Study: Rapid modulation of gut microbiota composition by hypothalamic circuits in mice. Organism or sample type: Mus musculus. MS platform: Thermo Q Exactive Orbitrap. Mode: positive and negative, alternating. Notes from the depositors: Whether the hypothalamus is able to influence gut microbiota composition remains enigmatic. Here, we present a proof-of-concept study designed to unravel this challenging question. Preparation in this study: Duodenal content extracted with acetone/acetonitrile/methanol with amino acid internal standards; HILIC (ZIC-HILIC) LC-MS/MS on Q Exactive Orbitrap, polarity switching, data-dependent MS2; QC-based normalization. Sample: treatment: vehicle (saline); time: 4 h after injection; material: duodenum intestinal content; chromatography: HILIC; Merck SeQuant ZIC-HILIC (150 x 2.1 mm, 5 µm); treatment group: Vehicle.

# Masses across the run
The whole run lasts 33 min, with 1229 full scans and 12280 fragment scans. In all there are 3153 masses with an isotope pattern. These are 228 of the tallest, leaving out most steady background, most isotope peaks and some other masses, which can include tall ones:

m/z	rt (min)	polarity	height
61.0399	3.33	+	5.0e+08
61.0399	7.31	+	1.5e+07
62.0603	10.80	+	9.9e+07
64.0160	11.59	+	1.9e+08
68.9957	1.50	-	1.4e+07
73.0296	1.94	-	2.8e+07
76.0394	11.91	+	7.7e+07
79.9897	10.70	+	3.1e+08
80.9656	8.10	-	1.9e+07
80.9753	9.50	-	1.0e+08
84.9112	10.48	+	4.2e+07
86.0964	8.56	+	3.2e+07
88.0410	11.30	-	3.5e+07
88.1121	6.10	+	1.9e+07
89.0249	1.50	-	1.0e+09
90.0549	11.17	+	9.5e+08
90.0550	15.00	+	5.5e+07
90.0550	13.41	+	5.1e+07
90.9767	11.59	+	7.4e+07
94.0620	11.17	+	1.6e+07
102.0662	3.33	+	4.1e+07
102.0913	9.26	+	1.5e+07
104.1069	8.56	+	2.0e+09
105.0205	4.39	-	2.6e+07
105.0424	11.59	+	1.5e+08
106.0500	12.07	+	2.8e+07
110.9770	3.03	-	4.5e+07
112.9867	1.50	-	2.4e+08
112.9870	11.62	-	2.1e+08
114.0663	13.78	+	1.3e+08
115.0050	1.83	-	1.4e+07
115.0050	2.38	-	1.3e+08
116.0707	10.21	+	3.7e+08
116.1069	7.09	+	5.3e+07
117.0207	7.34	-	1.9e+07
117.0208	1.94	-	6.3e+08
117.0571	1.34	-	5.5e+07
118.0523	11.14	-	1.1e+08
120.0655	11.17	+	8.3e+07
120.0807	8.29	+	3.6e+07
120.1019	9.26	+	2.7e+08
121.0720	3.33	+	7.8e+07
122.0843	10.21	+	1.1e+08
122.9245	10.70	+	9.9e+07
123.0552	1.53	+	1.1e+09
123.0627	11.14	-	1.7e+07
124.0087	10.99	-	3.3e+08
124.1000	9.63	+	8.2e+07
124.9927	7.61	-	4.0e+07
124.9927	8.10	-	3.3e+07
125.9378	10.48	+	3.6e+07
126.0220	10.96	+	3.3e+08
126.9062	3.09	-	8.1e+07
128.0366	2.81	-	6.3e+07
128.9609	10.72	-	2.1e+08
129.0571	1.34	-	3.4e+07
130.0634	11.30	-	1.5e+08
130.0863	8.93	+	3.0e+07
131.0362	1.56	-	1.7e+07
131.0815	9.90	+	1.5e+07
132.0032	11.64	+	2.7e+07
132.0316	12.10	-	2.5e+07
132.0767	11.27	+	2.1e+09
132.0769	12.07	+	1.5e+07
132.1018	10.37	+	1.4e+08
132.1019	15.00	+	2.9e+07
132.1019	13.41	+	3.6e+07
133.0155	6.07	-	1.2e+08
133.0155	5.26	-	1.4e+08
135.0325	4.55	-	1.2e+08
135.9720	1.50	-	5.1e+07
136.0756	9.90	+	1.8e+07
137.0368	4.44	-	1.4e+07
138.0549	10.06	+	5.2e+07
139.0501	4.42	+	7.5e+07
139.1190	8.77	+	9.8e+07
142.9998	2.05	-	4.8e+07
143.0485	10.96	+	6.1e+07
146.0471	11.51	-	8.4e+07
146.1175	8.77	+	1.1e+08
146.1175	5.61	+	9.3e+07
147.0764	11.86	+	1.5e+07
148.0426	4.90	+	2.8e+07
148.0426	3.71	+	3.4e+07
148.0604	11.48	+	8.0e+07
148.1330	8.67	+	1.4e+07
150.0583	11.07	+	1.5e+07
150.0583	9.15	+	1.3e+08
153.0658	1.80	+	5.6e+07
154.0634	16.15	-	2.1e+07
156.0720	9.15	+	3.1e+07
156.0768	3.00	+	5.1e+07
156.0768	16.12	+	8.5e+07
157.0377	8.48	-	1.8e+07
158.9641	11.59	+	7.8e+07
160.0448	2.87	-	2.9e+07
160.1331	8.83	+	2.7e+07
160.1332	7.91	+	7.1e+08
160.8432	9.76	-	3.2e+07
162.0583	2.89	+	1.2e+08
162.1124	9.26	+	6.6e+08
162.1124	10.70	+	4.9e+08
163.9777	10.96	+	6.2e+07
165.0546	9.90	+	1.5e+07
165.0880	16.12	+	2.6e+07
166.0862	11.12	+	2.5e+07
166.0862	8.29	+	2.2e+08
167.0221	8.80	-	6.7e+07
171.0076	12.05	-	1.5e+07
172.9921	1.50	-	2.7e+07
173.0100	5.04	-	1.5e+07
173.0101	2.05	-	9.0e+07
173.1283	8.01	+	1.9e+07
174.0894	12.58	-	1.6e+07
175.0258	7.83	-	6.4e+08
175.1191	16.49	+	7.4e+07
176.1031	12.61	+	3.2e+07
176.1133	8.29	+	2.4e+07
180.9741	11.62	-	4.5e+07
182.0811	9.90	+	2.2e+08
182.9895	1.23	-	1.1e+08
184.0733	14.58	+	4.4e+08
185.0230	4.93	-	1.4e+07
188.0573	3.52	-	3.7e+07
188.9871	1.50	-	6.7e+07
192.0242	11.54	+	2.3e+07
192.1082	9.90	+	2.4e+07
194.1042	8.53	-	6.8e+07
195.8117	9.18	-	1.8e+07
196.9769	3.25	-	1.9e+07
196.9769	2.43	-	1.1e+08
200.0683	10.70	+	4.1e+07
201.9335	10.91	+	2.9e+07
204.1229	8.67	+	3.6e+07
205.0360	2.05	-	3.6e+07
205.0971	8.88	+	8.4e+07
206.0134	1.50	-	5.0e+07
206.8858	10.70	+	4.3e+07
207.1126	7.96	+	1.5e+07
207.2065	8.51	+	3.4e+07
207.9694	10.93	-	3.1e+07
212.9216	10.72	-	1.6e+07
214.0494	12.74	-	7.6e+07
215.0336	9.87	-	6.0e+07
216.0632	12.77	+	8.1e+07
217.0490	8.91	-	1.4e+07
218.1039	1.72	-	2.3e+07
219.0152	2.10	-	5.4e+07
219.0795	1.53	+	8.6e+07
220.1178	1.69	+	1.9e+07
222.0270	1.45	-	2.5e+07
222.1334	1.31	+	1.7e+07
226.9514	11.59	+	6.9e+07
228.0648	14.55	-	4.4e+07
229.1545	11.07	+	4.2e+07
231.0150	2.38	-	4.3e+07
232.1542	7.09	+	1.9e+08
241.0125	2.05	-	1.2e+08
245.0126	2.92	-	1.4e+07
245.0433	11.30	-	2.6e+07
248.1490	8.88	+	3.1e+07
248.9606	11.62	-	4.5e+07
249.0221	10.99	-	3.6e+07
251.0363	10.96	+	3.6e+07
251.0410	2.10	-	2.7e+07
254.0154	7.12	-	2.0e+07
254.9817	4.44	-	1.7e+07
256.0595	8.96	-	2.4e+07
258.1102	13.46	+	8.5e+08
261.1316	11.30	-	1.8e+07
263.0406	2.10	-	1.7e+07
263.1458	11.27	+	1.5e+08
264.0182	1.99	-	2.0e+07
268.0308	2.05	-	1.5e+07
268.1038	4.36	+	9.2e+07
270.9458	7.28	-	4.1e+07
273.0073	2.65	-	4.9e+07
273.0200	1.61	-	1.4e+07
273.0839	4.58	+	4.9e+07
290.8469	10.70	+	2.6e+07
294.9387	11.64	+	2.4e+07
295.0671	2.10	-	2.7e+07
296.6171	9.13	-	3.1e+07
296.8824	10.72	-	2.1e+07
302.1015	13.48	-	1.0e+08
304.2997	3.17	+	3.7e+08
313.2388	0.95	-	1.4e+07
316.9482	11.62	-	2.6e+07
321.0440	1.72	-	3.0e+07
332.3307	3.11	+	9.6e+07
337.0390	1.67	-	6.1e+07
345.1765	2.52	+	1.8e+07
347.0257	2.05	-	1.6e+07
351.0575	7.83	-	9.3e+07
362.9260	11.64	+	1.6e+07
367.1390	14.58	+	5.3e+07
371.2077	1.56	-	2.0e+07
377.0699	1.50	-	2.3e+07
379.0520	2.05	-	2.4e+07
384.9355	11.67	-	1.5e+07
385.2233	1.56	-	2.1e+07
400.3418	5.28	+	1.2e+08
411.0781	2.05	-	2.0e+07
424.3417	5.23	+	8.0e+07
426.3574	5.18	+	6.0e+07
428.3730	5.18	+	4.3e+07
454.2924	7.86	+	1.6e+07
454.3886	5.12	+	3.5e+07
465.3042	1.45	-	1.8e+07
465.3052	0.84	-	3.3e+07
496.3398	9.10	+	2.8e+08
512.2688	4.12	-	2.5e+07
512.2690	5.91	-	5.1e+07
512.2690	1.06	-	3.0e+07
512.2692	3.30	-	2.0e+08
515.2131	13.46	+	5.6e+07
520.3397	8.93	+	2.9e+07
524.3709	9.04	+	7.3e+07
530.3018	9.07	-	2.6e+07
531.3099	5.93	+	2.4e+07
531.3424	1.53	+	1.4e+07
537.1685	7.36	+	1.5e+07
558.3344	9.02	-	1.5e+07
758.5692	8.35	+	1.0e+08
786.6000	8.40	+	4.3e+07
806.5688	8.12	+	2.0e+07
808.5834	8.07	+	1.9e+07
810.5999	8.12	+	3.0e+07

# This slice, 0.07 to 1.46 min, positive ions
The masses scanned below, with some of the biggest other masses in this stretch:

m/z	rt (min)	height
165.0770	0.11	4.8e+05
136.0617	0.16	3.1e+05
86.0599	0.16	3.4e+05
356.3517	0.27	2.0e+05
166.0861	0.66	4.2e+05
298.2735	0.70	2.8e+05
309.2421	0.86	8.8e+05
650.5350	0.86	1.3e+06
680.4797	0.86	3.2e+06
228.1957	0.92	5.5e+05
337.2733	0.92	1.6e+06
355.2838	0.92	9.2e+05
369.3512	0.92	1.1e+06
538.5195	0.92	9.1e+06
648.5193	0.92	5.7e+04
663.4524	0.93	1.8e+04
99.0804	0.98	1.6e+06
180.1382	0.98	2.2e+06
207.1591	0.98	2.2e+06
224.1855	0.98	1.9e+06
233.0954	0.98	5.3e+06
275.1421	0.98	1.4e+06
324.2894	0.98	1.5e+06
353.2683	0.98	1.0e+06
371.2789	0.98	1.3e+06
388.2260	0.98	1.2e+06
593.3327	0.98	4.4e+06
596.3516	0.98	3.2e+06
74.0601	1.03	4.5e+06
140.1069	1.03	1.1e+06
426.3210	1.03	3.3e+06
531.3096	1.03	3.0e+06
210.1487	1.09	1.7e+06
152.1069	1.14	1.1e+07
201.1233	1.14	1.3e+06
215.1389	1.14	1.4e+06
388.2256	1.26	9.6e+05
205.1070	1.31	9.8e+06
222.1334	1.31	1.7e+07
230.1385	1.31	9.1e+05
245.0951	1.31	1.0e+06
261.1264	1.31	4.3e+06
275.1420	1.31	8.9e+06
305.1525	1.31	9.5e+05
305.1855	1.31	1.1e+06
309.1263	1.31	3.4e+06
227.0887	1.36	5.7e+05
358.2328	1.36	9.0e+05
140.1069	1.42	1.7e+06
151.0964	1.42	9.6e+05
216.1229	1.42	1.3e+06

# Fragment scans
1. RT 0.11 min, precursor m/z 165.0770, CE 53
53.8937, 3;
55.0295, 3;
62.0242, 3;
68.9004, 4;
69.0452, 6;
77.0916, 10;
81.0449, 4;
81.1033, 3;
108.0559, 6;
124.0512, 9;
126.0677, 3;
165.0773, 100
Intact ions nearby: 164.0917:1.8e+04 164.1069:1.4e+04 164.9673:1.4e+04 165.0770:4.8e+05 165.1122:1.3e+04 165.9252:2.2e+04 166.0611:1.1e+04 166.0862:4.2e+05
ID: Composition C7H9N4O+; not identified further. A better scan would help confirm this.
Annotated peaks:
55.0295: C2H3N2+
69.0452: C3H5N2+
81.0449: C4H5N2+
108.0559: C5H6N3+
124.0512: C5H6N3O+
165.0773: precursor

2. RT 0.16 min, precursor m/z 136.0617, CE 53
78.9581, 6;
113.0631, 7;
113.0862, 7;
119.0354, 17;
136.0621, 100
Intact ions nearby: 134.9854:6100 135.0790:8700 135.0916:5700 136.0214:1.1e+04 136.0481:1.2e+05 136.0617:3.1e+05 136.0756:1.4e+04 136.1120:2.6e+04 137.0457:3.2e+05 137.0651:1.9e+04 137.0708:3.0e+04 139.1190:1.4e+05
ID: Composition C5H6N5+; not identified further.

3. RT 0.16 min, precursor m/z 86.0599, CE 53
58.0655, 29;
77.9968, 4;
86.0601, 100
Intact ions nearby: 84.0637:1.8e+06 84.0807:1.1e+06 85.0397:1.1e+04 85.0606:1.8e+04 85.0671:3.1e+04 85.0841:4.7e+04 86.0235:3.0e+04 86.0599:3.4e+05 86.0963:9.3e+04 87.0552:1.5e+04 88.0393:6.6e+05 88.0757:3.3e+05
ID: Likely formula C4H7NO ([M+H]+, ion C4H8NO+). A better scan would help confirm this.
Annotated peaks:
58.0655: C3H8N+
86.0601: precursor

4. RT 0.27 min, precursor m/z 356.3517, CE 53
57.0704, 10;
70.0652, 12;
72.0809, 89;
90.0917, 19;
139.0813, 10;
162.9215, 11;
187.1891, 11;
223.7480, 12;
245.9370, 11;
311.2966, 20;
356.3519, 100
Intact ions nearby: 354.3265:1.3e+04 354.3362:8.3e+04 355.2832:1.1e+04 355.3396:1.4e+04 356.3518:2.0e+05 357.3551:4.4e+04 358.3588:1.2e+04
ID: Likely formula C22H45NO2 ([M+H]+, ion C22H46NO2+). Class: Fatty Acyls. A better scan would help confirm this.
Annotated peaks:
57.0704: C4H9+
70.0652: C4H8N+
72.0809: C4H10N+
90.0917: C4H12NO+
356.3519: precursor
Candidates for C22H45NO2 [M+H]+, with the chance of each:
15% 2-(dimethylamino)ethyl octadecanoate, CCCCCCCCCCCCCCCCCC(=O)OCCN(C)C
85% something else

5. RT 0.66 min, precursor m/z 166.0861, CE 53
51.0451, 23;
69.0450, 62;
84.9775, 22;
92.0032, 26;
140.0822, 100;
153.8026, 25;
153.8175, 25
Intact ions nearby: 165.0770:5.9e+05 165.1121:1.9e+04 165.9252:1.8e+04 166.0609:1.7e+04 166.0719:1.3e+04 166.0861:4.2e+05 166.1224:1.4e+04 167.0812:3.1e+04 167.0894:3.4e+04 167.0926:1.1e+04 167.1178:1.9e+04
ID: Tentative composition C9H12NO2+. A better scan would help confirm this. Some main peaks are unassigned, so the spectrum may be mixed.

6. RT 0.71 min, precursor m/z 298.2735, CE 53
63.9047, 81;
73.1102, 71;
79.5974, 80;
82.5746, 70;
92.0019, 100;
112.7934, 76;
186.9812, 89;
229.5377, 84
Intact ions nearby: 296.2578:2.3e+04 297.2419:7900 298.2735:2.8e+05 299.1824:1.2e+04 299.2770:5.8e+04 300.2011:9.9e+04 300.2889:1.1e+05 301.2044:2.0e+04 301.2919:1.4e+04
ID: Tentative composition C18H36NO2+. Some main peaks are unassigned, so the spectrum may be mixed.

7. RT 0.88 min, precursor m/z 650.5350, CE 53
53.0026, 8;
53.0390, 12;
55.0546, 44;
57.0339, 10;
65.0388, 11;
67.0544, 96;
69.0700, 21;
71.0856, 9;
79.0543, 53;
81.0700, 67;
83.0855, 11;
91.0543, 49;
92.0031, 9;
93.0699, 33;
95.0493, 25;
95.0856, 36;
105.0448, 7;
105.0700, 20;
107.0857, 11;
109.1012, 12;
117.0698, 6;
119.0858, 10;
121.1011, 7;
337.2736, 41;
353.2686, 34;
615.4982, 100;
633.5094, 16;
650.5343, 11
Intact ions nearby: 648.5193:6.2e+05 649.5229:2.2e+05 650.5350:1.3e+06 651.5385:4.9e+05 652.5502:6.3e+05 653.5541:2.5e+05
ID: Likely formula C39H68O6 ([M+NH4]+, ion C39H72NO6+). Class: Glycerolipids.
Annotated peaks:
53.0026: C3HO+
53.0390: C4H5+
55.0546: C4H7+
57.0339: C3H5O+
65.0388: C5H5+
67.0544: C5H7+
69.0700: C5H9+
71.0856: C5H11+
79.0543: C6H7+
81.0700: C6H9+
83.0855: C6H11+
91.0543: C7H7+
93.0699: C7H9+
95.0493: C6H7O+
95.0856: C7H11+
105.0700: C8H9+
107.0857: C8H11+
109.1012: C8H13+
117.0698: C9H9+
119.0858: C9H11+
121.1011: C9H13+
337.2736: C21H37O3+
353.2686: C21H37O4+
615.4982: C39H67O5+
633.5094: C39H69O6+
650.5343: precursor

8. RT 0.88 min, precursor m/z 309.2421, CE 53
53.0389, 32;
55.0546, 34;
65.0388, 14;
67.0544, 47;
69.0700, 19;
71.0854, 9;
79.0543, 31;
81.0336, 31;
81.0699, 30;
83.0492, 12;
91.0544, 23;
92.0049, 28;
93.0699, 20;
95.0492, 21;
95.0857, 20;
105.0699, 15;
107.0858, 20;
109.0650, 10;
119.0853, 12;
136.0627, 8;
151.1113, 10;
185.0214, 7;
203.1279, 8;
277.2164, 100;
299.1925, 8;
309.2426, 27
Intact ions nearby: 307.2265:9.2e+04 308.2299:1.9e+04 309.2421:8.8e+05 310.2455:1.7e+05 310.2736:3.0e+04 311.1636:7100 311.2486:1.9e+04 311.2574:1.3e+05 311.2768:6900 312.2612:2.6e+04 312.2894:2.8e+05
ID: Composition C19H33O3+; not identified further. A better scan would help confirm this.
Annotated peaks:
53.0389: C4H5+
55.0546: C4H7+
65.0388: C5H5+
67.0544: C5H7+
69.0700: C5H9+
71.0854: C5H11+
79.0543: C6H7+
81.0336: C5H5O+
81.0699: C6H9+
83.0492: C5H7O+
91.0544: C7H7+
93.0699: C7H9+
95.0492: C6H7O+
95.0857: C7H11+
105.0699: C8H9+
107.0858: C8H11+
109.0650: C7H9O+
119.0853: C9H11+
151.1113: C10H15O+
277.2164: C18H29O2+
309.2426: precursor

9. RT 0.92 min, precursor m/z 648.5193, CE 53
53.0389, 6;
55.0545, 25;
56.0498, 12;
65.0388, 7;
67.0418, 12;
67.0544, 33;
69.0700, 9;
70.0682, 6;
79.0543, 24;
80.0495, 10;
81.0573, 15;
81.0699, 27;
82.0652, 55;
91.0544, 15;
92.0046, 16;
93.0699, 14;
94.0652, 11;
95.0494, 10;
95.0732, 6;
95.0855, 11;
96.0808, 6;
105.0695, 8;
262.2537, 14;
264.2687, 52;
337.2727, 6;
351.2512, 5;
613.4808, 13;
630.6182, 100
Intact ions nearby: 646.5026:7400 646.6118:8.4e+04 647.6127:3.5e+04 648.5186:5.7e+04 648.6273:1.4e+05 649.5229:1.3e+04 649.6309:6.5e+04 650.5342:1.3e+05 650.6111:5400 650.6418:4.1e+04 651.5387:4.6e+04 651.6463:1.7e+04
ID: Composition C39H70NO6+; not identified further. A better scan would help confirm this. The spectrum may be mixed.
Annotated peaks:
53.0389: C4H5+
55.0545: C4H7+
65.0388: C5H5+
67.0544: C5H7+
69.0700: C5H9+
79.0543: C6H7+
81.0699: C6H9+
91.0544: C7H7+
93.0699: C7H9+
95.0494: C6H7O+
95.0855: C7H11+
105.0695: C8H9+
262.2537: C18H32N+
264.2687: C18H34N+

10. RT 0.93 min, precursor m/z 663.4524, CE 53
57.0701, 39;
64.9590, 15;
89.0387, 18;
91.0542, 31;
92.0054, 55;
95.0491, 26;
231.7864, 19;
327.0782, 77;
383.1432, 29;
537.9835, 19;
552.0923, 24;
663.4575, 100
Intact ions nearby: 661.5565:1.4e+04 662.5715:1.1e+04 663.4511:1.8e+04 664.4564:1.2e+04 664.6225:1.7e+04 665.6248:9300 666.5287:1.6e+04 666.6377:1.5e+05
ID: Likely formula C42H63O4P ([M+H]+, ion C42H64O4P+). Class: Organic phosphoric acids and derivatives. A better scan would help confirm this.
Annotated peaks:
57.0701: C4H9+
89.0387: C7H5+
91.0542: C7H7+
95.0491: C6H7O+
327.0782: C18H16O4P+
663.4575: precursor
Candidates for C42H63O4P [M+H]+, with the chance of each:
20% Tris(2,4-di-tert-butylphenyl)phosphate, CC(C)(C)c1ccc(OP(=O)(Oc2ccc(C(C)(C)C)cc2C(C)(C)C)Oc2ccc(C(C)(C)C)cc2C(C)(C)C)c(C(C)(C)C)c1
3% tris(3,4-ditert-butylphenyl) phosphate, CC(C)(C)c1ccc(OP(=O)(Oc2ccc(C(C)(C)C)c(C(C)(C)C)c2)Oc2ccc(C(C)(C)C)c(C(C)(C)C)c2)cc1C(C)(C)C
3% tris[4-(2,4,4-trimethylpentan-2-yl)phenyl] phosphate, CC(C)(C)CC(C)(C)c1ccc(OP(=O)(Oc2ccc(C(C)(C)CC(C)(C)C)cc2)Oc2ccc(C(C)(C)CC(C)(C)C)cc2)cc1
74% something else

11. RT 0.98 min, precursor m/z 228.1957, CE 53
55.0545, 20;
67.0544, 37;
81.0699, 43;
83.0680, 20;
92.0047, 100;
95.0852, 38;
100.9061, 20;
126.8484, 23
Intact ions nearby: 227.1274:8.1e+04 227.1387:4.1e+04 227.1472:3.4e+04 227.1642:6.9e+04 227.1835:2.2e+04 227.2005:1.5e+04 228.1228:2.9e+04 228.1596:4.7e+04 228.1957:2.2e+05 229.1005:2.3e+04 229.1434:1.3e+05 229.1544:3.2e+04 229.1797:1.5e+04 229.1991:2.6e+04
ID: Composition C13H26NO2+; not identified further. Some main peaks are unassigned, so the spectrum may be mixed.

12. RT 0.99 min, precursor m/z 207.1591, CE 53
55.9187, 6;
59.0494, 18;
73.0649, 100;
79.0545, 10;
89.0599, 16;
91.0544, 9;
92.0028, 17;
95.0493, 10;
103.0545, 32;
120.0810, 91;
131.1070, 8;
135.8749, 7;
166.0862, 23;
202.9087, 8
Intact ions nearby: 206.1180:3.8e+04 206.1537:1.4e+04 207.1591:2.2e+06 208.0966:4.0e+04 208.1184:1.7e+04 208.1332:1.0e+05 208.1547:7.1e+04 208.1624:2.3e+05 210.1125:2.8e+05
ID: Fragments with one fitting formula: 131.1070 C7H15O2+, 120.0810 C8H10N+, 89.0599 C4H9O2+, 73.0649 C4H9O+, 59.0494 C3H7O+. Commonly read as 120.0810 (phenylalanine immonium), 89.0599 (polyethylene glycol unit), though other structures fit.

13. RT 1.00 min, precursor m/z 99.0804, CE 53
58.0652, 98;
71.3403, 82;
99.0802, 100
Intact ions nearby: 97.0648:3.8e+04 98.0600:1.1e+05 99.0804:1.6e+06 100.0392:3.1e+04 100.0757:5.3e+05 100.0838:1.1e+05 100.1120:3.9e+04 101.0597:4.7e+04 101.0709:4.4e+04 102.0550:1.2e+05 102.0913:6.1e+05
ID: Tentative composition C6H11O+. A better scan would help confirm this. Some main peaks are unassigned, so the spectrum may be mixed.

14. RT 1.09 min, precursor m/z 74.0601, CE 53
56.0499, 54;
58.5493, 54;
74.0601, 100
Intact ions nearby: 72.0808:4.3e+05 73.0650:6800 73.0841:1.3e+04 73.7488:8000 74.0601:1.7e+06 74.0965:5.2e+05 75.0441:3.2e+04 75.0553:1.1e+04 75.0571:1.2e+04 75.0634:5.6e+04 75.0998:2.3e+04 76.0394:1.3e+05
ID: Composition C3H8NO+; not identified further. A better scan would help confirm this.

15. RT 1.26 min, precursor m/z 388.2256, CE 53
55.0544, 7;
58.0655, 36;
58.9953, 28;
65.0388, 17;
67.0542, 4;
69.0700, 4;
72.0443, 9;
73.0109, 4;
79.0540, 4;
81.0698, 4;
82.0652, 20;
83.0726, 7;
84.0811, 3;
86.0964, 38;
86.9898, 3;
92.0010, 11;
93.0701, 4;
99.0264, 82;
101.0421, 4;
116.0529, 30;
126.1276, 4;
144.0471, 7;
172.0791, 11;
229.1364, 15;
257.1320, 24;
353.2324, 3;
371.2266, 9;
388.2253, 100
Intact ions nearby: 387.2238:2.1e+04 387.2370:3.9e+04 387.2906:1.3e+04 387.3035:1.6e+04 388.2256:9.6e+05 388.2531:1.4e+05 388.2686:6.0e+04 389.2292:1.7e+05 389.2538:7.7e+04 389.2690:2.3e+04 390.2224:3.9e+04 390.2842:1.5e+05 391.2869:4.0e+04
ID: Formula candidates: C18H34N3O4S+, score 0.08. Fragments with one fitting formula: 86.0964 C5H12N+, 82.0652 C5H8N+, 79.0540 C6H7+, 72.0443 C3H6NO+, 67.0542 C5H7+, 65.0388 C5H5+, 58.0655 C3H8N+, 55.0544 C4H7+. Commonly read as 86.0964 (leucine or isoleucine immonium), though other structures fit.

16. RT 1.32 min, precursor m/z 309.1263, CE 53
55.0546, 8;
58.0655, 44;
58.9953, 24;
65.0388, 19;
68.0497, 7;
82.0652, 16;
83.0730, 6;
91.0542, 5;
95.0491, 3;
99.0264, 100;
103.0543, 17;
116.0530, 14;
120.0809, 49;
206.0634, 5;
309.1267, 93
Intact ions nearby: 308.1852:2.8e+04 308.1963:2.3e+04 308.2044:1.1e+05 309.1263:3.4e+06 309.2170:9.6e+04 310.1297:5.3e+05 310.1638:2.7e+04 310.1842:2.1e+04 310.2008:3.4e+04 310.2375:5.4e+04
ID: Likely formula C15H20N2O3S ([M+H]+, ion C15H21N2O3S+). Class: Carboxylic acids and derivatives.
Annotated peaks:
55.0546: C4H7+
58.0655: C3H8N+
58.9953: C2H3S+
65.0388: C5H5+
68.0497: C4H6N+
82.0652: C5H8N+
91.0542: C7H7+
99.0264: C5H7S+
103.0543: C8H7+
116.0530: C5H10NS+
120.0809: C8H10N+
206.0634: C11H12NOS+
309.1267: precursor
Candidates for C15H20N2O3S [M+H]+, with the chance of each:
20% CC1(C)NC(C(=O)NC(Cc2ccccc2)C(=O)O)CS1 (in silico)
80% something else

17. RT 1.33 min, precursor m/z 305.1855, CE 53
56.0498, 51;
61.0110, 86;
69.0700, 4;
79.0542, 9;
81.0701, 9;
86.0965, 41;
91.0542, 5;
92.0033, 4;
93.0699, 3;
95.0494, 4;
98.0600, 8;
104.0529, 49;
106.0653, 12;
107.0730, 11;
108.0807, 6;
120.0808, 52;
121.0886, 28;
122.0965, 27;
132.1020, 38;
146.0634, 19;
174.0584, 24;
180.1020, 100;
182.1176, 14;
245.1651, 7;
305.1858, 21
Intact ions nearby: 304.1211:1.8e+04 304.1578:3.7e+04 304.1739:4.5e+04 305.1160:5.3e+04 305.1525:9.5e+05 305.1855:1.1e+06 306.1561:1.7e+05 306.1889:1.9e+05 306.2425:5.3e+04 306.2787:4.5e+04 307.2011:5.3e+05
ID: Fragments with one fitting formula: 132.1020 C6H14NO2+, 122.0965 C8H12N+, 120.0808 C8H10N+, 108.0807 C7H10N+, 106.0653 C7H8N+, 98.0600 C5H8NO+, 91.0542 C7H7+, 86.0965 C5H12N+, 81.0701 C6H9+, 79.0542 C6H7+, 56.0498 C3H6N+. Commonly read as 120.0808 (phenylalanine immonium), 86.0965 (leucine or isoleucine immonium), though other structures fit.

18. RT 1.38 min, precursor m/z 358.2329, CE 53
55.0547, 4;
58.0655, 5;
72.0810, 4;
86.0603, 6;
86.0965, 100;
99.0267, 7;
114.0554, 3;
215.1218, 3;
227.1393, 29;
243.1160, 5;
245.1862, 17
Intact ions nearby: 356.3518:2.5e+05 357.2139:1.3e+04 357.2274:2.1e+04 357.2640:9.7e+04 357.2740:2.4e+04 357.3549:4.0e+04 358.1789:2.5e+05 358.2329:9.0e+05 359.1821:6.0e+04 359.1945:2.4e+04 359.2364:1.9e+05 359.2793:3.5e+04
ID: Likely formula C17H31N3O5 ([M+H]+, ion C17H32N3O5+).
Annotated peaks:
58.0655: C3H8N+
86.0603: C4H8NO+
86.0965: C5H12N+
227.1393: C11H19N2O3+
245.1862: C12H25N2O3+

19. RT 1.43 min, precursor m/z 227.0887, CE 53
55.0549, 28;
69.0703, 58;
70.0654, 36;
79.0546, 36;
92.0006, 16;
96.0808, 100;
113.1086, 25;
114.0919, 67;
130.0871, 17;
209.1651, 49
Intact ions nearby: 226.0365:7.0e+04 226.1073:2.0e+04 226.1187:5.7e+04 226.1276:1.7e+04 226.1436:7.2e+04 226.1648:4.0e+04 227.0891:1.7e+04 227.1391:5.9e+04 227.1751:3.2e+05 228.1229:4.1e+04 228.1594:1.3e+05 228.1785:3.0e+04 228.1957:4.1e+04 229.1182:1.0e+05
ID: Fragments with one fitting formula: 96.0808 C6H10N+, 70.0654 C4H8N+, 69.0703 C5H9+. Commonly read as 70.0654 (proline immonium), though other structures fit. The spectrum may be mixed.

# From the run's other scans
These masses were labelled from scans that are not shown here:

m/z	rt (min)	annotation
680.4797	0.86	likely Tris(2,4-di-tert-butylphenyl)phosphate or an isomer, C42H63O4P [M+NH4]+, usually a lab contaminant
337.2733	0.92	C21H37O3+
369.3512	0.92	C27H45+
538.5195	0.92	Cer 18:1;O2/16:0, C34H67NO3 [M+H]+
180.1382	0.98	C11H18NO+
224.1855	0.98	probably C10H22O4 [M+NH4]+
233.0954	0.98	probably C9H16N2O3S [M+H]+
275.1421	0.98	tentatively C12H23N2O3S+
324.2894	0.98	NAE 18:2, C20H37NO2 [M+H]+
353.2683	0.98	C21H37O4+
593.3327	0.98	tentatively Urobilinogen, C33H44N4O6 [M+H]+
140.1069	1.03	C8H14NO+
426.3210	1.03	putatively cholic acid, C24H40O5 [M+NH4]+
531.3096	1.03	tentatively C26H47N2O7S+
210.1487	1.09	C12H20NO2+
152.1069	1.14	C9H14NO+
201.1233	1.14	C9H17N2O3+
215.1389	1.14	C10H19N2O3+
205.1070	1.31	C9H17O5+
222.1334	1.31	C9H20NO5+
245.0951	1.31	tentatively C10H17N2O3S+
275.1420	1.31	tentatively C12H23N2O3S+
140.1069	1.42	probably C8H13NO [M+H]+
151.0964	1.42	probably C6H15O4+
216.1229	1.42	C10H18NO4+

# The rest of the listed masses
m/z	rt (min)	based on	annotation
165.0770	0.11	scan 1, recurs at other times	probably C7H9N4O+ (perhaps background, or a peak's tail)
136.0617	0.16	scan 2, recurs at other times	probably C5H6N5+ (perhaps background, or a peak's tail)
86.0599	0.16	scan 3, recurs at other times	probably C4H7NO [M+H]+ (perhaps background, or a peak's tail)
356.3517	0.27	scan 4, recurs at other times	probably C22H45NO2 [M+H]+ (perhaps background, or a peak's tail)
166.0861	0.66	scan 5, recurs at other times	tentatively C9H12NO2+ (the spectrum may be mixed) (perhaps background, or a peak's tail)
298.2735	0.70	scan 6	tentatively C18H36NO2+ (the spectrum may be mixed)
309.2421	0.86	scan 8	probably C19H33O3+
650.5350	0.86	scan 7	probably C39H68O6 [M+NH4]+
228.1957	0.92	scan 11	probably C13H26NO2+ (the spectrum may be mixed)
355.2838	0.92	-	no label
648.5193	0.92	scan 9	probably C39H70NO6+ (the spectrum may be mixed)
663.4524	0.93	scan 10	probably C42H63O4P [M+H]+
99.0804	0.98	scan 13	tentatively C6H11O+ (the spectrum may be mixed)
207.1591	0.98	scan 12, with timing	probably [M+H]+ of the molecule that gives 224.1855 (C10H22O4)
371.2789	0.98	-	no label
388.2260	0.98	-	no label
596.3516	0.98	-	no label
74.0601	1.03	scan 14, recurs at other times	probably C3H8NO+ (perhaps background, or a peak's tail)
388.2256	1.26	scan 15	no label
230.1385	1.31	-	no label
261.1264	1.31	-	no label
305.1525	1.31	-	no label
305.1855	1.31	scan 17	no label
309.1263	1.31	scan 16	probably C15H20N2O3S [M+H]+
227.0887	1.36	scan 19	no label
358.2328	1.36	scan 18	probably C17H31N3O5 [M+H]+

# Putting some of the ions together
- At 0.98 min, 2 masses probably come from one molecule, C10H22O4: 224.1855 [M+NH4]+ and 207.1591 [M+H]+.